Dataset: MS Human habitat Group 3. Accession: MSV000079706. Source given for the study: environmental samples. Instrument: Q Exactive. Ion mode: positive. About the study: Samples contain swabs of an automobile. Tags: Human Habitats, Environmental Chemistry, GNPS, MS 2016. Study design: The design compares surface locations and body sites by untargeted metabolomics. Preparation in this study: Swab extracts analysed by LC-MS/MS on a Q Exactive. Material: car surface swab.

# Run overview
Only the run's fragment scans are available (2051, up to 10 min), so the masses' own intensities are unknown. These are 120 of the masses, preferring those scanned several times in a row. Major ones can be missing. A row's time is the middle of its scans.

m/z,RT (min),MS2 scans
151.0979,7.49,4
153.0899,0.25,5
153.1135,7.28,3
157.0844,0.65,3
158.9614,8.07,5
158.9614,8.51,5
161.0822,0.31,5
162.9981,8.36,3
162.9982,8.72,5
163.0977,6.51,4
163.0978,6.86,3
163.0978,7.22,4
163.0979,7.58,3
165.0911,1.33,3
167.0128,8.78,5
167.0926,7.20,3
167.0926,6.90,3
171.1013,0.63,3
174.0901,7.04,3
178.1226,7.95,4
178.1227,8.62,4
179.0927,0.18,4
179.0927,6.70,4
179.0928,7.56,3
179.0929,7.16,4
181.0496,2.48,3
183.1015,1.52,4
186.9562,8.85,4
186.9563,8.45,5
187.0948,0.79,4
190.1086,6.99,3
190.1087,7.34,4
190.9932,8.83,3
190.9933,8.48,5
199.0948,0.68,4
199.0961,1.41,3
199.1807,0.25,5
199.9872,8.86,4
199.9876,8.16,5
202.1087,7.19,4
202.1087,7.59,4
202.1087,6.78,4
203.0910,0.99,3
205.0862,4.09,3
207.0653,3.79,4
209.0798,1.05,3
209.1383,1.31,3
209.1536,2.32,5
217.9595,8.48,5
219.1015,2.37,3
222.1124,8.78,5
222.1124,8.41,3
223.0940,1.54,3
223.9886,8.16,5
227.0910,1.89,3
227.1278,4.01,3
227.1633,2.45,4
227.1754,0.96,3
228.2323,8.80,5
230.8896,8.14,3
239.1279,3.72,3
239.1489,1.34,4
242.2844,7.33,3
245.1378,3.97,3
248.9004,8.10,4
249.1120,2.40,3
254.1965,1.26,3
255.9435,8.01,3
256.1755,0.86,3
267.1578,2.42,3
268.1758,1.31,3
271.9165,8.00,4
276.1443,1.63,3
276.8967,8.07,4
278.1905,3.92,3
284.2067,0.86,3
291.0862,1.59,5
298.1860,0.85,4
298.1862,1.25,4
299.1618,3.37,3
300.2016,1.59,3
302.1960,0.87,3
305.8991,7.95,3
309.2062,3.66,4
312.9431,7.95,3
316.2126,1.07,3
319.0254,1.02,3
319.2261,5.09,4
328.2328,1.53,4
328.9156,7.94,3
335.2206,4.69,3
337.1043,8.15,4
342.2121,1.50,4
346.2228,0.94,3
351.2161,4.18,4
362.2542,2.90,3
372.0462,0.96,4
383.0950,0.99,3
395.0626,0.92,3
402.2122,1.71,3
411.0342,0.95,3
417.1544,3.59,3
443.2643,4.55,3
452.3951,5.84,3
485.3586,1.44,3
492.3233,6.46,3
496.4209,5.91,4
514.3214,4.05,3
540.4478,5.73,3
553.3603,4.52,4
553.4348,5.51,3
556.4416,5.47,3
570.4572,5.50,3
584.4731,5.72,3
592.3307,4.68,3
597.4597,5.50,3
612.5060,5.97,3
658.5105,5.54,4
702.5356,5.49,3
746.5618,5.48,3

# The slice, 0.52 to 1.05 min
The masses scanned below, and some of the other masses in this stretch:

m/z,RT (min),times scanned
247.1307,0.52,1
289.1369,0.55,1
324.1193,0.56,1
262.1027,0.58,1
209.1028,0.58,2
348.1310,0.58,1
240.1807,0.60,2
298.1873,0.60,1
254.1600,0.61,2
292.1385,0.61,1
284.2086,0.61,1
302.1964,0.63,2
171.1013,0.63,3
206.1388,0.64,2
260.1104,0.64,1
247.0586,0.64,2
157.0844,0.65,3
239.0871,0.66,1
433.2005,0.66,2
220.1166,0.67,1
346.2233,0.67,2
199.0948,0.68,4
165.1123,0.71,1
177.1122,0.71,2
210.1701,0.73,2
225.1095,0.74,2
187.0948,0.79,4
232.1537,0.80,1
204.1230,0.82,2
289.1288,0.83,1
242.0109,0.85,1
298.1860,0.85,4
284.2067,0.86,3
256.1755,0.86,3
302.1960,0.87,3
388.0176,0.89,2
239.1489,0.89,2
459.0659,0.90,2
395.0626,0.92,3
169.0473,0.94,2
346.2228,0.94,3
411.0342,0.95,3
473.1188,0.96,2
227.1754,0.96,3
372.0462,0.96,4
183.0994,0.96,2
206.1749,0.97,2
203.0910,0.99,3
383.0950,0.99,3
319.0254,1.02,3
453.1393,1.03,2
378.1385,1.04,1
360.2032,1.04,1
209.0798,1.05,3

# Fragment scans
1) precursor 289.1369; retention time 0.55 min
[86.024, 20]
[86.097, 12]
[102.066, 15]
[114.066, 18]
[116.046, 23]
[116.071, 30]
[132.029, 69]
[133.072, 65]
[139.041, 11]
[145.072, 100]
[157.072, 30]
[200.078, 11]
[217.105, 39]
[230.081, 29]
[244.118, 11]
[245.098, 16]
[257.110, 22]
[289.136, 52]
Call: Ion formula C8H17N8O4+; adduct and structure open. Confidence 0.98.
Peaks: 289.136 C8H17N8O4+ (precursor) | 217.105 C6H13N6O3+ loss of C2H4N2O | 200.078 C6H10N5O3+ loss of C2H7N3O | 157.072 C5H9N4O2+ | 145.072 C4H9N4O2+ | 116.046 C3H6N3O2+ | 114.066 C4H8N3O+ | 102.066 C3H8N3O+ | 86.024 C3H4NO2+

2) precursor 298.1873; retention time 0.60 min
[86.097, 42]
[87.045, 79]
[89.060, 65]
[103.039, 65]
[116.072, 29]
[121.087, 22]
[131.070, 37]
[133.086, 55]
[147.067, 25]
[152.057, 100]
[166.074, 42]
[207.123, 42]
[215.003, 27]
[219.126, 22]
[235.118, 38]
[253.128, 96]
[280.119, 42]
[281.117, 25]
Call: Ion formula C12H28NO7+; adduct and structure open. This scan alone may not settle the call. Confidence 0.95.
Peaks: 253.128 C10H21O7+ loss of C2H7N | 235.118 C10H19O6+ | 207.123 C9H19O5+ loss of C3H9NO2 | 131.070 C6H11O3+ | 103.039 C4H7O3+ | 89.060 C4H9O2+ | 87.045 C4H7O2+

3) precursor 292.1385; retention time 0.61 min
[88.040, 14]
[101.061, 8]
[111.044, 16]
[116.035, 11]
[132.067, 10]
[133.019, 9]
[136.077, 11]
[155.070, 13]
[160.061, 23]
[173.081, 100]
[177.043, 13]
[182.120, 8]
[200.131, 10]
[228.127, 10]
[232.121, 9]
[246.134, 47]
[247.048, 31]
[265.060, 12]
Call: Best ion formula, uncertain: C12H22NO7+. Confidence 0.81.
Peaks: 246.134 C11H20NO5+ loss of CH2O2 | 177.043 C9H7NO3+• | 173.081 C8H13O4+ | 160.061 C6H10NO4+ | 155.070 C8H11O3+ | 116.035 C4H6NO3+ | 111.044 C6H7O2+ | 88.040 C3H6NO2+

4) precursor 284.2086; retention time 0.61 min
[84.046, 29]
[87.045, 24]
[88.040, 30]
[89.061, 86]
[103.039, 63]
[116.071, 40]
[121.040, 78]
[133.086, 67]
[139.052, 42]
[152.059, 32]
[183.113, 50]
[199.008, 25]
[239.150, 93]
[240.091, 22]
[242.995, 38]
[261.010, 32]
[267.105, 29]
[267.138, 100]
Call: Formula: undetermined. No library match.

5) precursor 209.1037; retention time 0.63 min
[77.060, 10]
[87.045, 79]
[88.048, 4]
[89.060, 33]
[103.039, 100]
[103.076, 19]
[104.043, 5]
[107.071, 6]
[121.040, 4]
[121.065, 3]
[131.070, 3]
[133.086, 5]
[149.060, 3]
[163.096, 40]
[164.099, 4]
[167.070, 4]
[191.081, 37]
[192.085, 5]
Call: By mass alone: 107.071 C4H11O3+, 103.076 C5H11O2+, 103.039 C4H7O3+, 89.060 C4H9O2+, 87.045 C4H7O2+, 77.060 C3H9O2+. Formula: undetermined. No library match.

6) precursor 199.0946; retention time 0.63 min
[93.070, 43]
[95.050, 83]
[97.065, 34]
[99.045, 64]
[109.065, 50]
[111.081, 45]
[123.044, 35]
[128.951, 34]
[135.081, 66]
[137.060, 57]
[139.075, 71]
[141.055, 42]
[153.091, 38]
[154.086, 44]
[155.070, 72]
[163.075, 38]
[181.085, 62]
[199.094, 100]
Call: Best ion formula, uncertain: C8H16NaO4+. This ion alone may not settle the call.

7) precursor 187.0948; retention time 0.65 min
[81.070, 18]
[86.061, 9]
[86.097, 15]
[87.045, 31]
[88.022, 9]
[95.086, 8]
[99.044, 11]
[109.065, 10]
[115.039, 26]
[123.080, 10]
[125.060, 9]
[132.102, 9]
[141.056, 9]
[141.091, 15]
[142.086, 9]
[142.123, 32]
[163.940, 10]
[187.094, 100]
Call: By mass alone: 115.039 C5H7O3+. Formula: undetermined. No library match.

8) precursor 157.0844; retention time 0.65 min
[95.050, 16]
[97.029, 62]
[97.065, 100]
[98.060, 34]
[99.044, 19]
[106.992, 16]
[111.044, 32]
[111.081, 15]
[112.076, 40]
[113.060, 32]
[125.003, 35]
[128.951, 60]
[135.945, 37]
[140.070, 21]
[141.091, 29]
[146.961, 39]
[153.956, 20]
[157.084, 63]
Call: Best ion formula, uncertain: C6H14NaO3+. The call may need more than this one scan. Some main peaks are unassigned, so the spectrum may be mixed.

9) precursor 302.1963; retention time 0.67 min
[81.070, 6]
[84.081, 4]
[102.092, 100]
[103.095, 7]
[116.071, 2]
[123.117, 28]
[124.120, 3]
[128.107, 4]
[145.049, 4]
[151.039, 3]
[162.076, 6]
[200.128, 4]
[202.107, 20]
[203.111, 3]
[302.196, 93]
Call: [M+H]+ of C15H27NO5; a weak lead is CC1(C)CC(OC(=O)CCC(=O)O)CC(C)(C)N1CCO or something close to it. Confidence 0.51.
Peaks: 302.196 C15H28NO5+ (precursor) | 202.107 C9H16NO4+ | 162.076 C6H12NO4+ | 145.049 C6H9O4+ | 128.107 C7H14NO+ | 123.117 C9H15+ | 102.092 C5H12NO+ | 84.081 C5H10N+ | 81.070 C6H9+

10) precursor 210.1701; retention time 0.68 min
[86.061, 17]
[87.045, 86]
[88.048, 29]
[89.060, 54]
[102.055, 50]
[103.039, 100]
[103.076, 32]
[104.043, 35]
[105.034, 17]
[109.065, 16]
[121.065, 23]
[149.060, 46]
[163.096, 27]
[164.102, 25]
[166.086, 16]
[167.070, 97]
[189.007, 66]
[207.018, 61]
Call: Formula: undetermined. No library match.

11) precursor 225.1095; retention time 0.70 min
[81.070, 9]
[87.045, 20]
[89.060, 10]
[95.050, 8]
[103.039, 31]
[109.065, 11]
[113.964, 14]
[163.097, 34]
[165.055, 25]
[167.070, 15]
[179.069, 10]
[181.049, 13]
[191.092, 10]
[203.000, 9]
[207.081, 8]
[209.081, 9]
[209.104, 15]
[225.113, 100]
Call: Best ion formula, uncertain: C12H17O4+.

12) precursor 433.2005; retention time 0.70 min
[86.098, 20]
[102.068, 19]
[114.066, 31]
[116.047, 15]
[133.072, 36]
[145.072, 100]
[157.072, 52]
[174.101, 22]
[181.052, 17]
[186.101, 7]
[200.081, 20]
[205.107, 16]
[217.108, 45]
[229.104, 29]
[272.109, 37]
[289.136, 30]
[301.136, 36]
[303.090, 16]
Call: Formula: undetermined. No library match.

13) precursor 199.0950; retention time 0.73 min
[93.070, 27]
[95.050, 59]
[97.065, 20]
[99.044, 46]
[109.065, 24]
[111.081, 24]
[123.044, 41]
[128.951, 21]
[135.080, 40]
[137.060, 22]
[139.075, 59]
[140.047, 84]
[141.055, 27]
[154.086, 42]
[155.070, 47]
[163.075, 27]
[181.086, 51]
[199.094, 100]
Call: Losses from the precursor: H2O to 181.086, 2 H2O to 163.075, C2H4O2 to 139.075, CH2O2 + H2O to 135.080. By mass alone: 141.055 C7H9O3+, 123.044 C7H7O2+, 111.081 C7H11O+, 109.065 C7H9O+, 99.044 C5H7O2+, 95.050 C6H7O+, 93.070 C7H9+. Formula: undetermined. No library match.

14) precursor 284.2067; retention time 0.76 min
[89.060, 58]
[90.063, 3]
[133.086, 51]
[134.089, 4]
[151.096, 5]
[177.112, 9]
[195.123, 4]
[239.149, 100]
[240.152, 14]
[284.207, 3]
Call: Tentatively 3,6,9,12,15-Pentaoxaheptadecan-1-ol, CCOCCOCCOCCOCCOCCO (C12H26O6, [M+NH4]+). Confidence 0.55. Class: Organooxygen compounds.
Possible structures for C12H26O6 [M+NH4]+ (probability): 3,6,9,12,15-Pentaoxaheptadecan-1-ol, CCOCCOCCOCCOCCOCCO 0.55 | something else 0.45
Peaks: 284.207 C12H30NO6+ (precursor) | 239.149 C10H23O6+ loss of C2H7N | 151.096 C6H15O4+ | 89.060 C4H9O2+

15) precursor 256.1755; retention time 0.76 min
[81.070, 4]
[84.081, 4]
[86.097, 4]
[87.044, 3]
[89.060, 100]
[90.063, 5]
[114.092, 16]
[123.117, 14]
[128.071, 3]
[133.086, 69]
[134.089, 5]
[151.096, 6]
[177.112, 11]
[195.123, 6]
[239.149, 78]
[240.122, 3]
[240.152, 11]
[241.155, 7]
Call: Likely pentaethylene glycol, OCCOCCOCCOCCOCCO (C10H22O6, [M+NH4]+). Confidence 0.88. Class: Organooxygen compounds.
Possible structures for C10H22O6 [M+NH4]+ (probability): pentaethylene glycol, OCCOCCOCCOCCOCCO 0.88 | something else 0.12
Peaks: 239.149 C10H23O6+ loss of NH3 | 195.123 C8H19O5+ (*OCCOCCOCCOCCO) | 151.096 C6H15O4+ (*OCCOCCOCCO) | 123.117 C9H15+ | 89.060 C4H9O2+ (*CCOCCO) | 81.070 C6H9+

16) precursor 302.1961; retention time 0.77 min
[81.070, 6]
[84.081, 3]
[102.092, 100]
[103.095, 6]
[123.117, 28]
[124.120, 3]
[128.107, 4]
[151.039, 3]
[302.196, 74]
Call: Tentatively CC1(C)CC(OC(=O)CCC(=O)O)CC(C)(C)N1CCO (C15H27NO5, [M+H]+). Confidence 0.66.
Possible structures for C15H27NO5 [M+H]+ (probability): CC1(C)CC(OC(=O)CCC(=O)O)CC(C)(C)N1CCO 0.66 | CC1(C)CC(O)CC(C)(C)N1CCOC(=O)CCC(=O)O 0.05 | CCON1C(C)(C)CC(OC(=O)CCC(=O)O)CC1(C)C 0.04 | CC(O)N1C(C)(C)CC(OC(=O)CCC(=O)O)CC1(C)C 0.03 | something else 0.22
Peaks: 302.196 C15H28NO5+ (precursor) | 123.117 C9H15+ | 102.092 C5H12NO+ | 81.070 C6H9+

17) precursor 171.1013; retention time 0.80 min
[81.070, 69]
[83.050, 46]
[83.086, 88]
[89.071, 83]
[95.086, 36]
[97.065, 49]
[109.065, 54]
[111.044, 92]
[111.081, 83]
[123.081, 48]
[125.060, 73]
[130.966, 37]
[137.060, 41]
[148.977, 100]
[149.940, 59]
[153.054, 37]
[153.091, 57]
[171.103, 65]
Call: Losses from the precursor: H2O to 153.091, C2H6O to 125.060, C2H4O2 to 111.081. By mass alone: 111.081 C7H11O+, 111.044 C6H7O2+, 109.065 C7H9O+, 97.065 C6H9O+, 95.086 C7H11+, 83.086 C6H11+, 83.050 C5H7O+, 81.070 C6H9+. Formula: undetermined. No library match.

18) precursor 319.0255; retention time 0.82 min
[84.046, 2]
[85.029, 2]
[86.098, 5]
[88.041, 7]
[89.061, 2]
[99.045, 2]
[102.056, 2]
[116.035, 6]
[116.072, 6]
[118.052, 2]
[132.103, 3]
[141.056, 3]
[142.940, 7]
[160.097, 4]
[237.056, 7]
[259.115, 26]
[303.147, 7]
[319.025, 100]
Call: By mass alone: 99.045 C5H7O2+, 89.061 C4H9O2+, 85.029 C4H5O2+. Formula: undetermined. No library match.

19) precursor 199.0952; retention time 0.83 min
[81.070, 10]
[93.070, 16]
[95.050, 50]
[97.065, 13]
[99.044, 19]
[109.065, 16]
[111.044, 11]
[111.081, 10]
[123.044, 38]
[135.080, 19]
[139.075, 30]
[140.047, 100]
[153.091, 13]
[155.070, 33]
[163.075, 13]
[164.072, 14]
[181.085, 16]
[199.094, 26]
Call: Ion C10H15O4+, likely [M+H]+ of C10H14O4; structure open. This scan alone may not settle the call. Confidence 0.78.
Peaks: 181.085 C10H13O3+ loss of H2O | 163.075 C10H11O2+ loss of 2 H2O | 155.070 C8H11O3+ loss of C2H4O | 153.091 C9H13O2+ loss of CH2O2 | 140.047 C7H8O3+• | 139.075 C8H11O2+ loss of C2H4O2 | 135.080 C9H11O+ loss of CH2O2 + H2O | 123.044 C7H7O2+ loss of C3H8O2 | 111.081 C7H11O+ loss of C3H4O3 | 111.044 C6H7O2+ loss of C4H8O2 | 109.065 C7H9O+ loss of C3H6O3 | 99.044 C5H7O2+ | 97.065 C6H9O+ | 95.050 C6H7O+ | 93.070 C7H9+ | 81.070 C6H9+

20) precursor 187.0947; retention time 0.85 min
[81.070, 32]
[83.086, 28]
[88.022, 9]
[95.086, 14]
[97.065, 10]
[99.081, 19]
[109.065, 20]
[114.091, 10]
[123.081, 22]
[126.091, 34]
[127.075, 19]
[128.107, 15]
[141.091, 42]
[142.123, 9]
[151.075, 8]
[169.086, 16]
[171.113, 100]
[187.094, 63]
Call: Losses from the precursor: H2O to 169.086. Formula: undetermined. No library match.

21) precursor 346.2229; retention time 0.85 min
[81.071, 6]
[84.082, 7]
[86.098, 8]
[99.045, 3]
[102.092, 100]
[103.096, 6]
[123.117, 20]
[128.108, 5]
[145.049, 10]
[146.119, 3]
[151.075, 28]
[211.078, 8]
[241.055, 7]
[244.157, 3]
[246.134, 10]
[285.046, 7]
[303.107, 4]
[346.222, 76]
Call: Best ion formula, uncertain: C17H32NO6+. Confidence 0.50.
Peaks: 346.222 C17H32NO6+ (precursor) | 246.134 C11H20NO5+ | 151.075 C9H11O2+ | 145.049 C6H9O4+ | 128.108 C7H14NO+ | 123.117 C9H15+ | 102.092 C5H12NO+

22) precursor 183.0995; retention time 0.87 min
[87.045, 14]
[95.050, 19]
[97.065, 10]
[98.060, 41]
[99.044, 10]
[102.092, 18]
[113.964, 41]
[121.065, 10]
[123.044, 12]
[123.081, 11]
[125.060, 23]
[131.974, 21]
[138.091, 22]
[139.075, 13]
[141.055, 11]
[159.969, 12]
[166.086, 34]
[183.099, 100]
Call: By mass alone: 102.092 C5H12NO+, 87.045 C4H7O2+. Formula: undetermined. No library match.

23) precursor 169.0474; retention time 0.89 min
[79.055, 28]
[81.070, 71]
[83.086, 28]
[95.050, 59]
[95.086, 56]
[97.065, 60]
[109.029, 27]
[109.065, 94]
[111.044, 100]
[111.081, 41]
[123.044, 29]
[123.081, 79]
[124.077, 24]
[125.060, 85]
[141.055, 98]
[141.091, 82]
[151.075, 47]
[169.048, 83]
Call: Best ion formula, uncertain: C6H10NaO4+. The call may need more than this one scan.

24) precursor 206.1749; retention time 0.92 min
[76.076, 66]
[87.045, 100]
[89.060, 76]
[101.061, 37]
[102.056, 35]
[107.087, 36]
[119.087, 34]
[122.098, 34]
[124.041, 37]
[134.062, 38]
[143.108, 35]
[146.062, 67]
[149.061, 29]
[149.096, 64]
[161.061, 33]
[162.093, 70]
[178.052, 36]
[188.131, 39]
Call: Best ion formula, uncertain: C10H24NO3+.

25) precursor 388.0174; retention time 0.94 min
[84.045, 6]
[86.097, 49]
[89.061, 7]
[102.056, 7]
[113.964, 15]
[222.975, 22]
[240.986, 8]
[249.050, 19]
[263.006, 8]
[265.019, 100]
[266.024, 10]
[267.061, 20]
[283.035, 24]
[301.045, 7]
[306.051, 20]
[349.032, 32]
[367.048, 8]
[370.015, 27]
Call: By mass alone: 102.056 C4H8NO2+, 89.061 C4H9O2+, 86.097 C5H12N+, 84.045 C4H6NO+. Formula: undetermined. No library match.

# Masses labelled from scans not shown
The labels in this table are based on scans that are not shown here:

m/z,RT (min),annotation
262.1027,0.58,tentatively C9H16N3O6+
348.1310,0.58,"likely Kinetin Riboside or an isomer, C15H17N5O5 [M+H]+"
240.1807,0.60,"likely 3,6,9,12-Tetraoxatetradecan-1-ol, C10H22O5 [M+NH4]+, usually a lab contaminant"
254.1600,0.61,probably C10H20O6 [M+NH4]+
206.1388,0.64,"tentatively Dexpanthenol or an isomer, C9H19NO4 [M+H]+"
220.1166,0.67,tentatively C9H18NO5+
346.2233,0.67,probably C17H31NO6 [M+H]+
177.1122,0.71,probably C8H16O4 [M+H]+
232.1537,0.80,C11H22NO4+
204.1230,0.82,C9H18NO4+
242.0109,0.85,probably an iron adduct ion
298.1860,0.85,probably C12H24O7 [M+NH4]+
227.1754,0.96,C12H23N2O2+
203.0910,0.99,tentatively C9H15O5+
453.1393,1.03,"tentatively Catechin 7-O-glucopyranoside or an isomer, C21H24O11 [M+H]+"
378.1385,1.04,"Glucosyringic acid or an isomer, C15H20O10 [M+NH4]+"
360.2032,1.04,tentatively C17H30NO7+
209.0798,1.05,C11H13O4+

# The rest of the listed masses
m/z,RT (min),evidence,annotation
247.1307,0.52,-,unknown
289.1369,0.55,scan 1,C8H17N8O4+
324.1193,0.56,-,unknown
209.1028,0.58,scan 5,unknown
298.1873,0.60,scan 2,probably C12H28NO7+
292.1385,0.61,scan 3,tentatively C12H22NO7+
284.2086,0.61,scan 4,unknown
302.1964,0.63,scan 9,"tentatively CC1(C)CC(OC(=O)CCC(=O)O)CC(C)(C)N1CCO or an isomer, C15H27NO5 [M+H]+, usually a lab contaminant"
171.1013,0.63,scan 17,unknown
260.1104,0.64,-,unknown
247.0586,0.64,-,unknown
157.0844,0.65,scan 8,tentatively C6H14NaO3+ (the spectrum may be mixed)
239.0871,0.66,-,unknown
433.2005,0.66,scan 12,unknown
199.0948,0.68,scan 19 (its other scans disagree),probably C10H14O4 [M+H]+
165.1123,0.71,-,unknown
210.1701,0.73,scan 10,unknown
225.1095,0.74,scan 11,tentatively C12H17O4+
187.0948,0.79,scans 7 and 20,unknown
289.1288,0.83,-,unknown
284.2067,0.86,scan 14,"tentatively 3,6,9,12,15-Pentaoxaheptadecan-1-ol, C12H26O6 [M+NH4]+, usually a lab contaminant"
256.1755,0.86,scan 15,"likely pentaethylene glycol, C10H22O6 [M+NH4]+, usually a lab contaminant"
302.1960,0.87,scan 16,"tentatively CC1(C)CC(OC(=O)CCC(=O)O)CC(C)(C)N1CCO, C15H27NO5 [M+H]+, usually a lab contaminant"
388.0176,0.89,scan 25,unknown
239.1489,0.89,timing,"probably [M+H]+ of the molecule that gives 256.1755 (likely pentaethylene glycol), usually a lab contaminant"
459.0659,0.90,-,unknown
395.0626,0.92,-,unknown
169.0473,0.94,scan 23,tentatively C6H10NaO4+
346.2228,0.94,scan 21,tentatively C17H32NO6+
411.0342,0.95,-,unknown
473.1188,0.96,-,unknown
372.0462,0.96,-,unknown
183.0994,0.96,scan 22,unknown
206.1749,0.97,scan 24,tentatively C10H24NO3+
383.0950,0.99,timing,probably [M+Na]+ of the molecule that gives 378.1385 (Glucosyringic acid or an isomer)
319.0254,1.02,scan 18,unknown

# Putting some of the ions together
- At 0.86 min, 2 masses probably come from one molecule, likely pentaethylene glycol (C10H22O6), usually a lab contaminant: 256.1755 [M+NH4]+ and 239.1489 [M+H]+.
- At 1.04 min, 2 masses probably come from one molecule, Glucosyringic acid or an isomer (C15H20O10): 378.1385 [M+NH4]+ and 383.0950 [M+Na]+.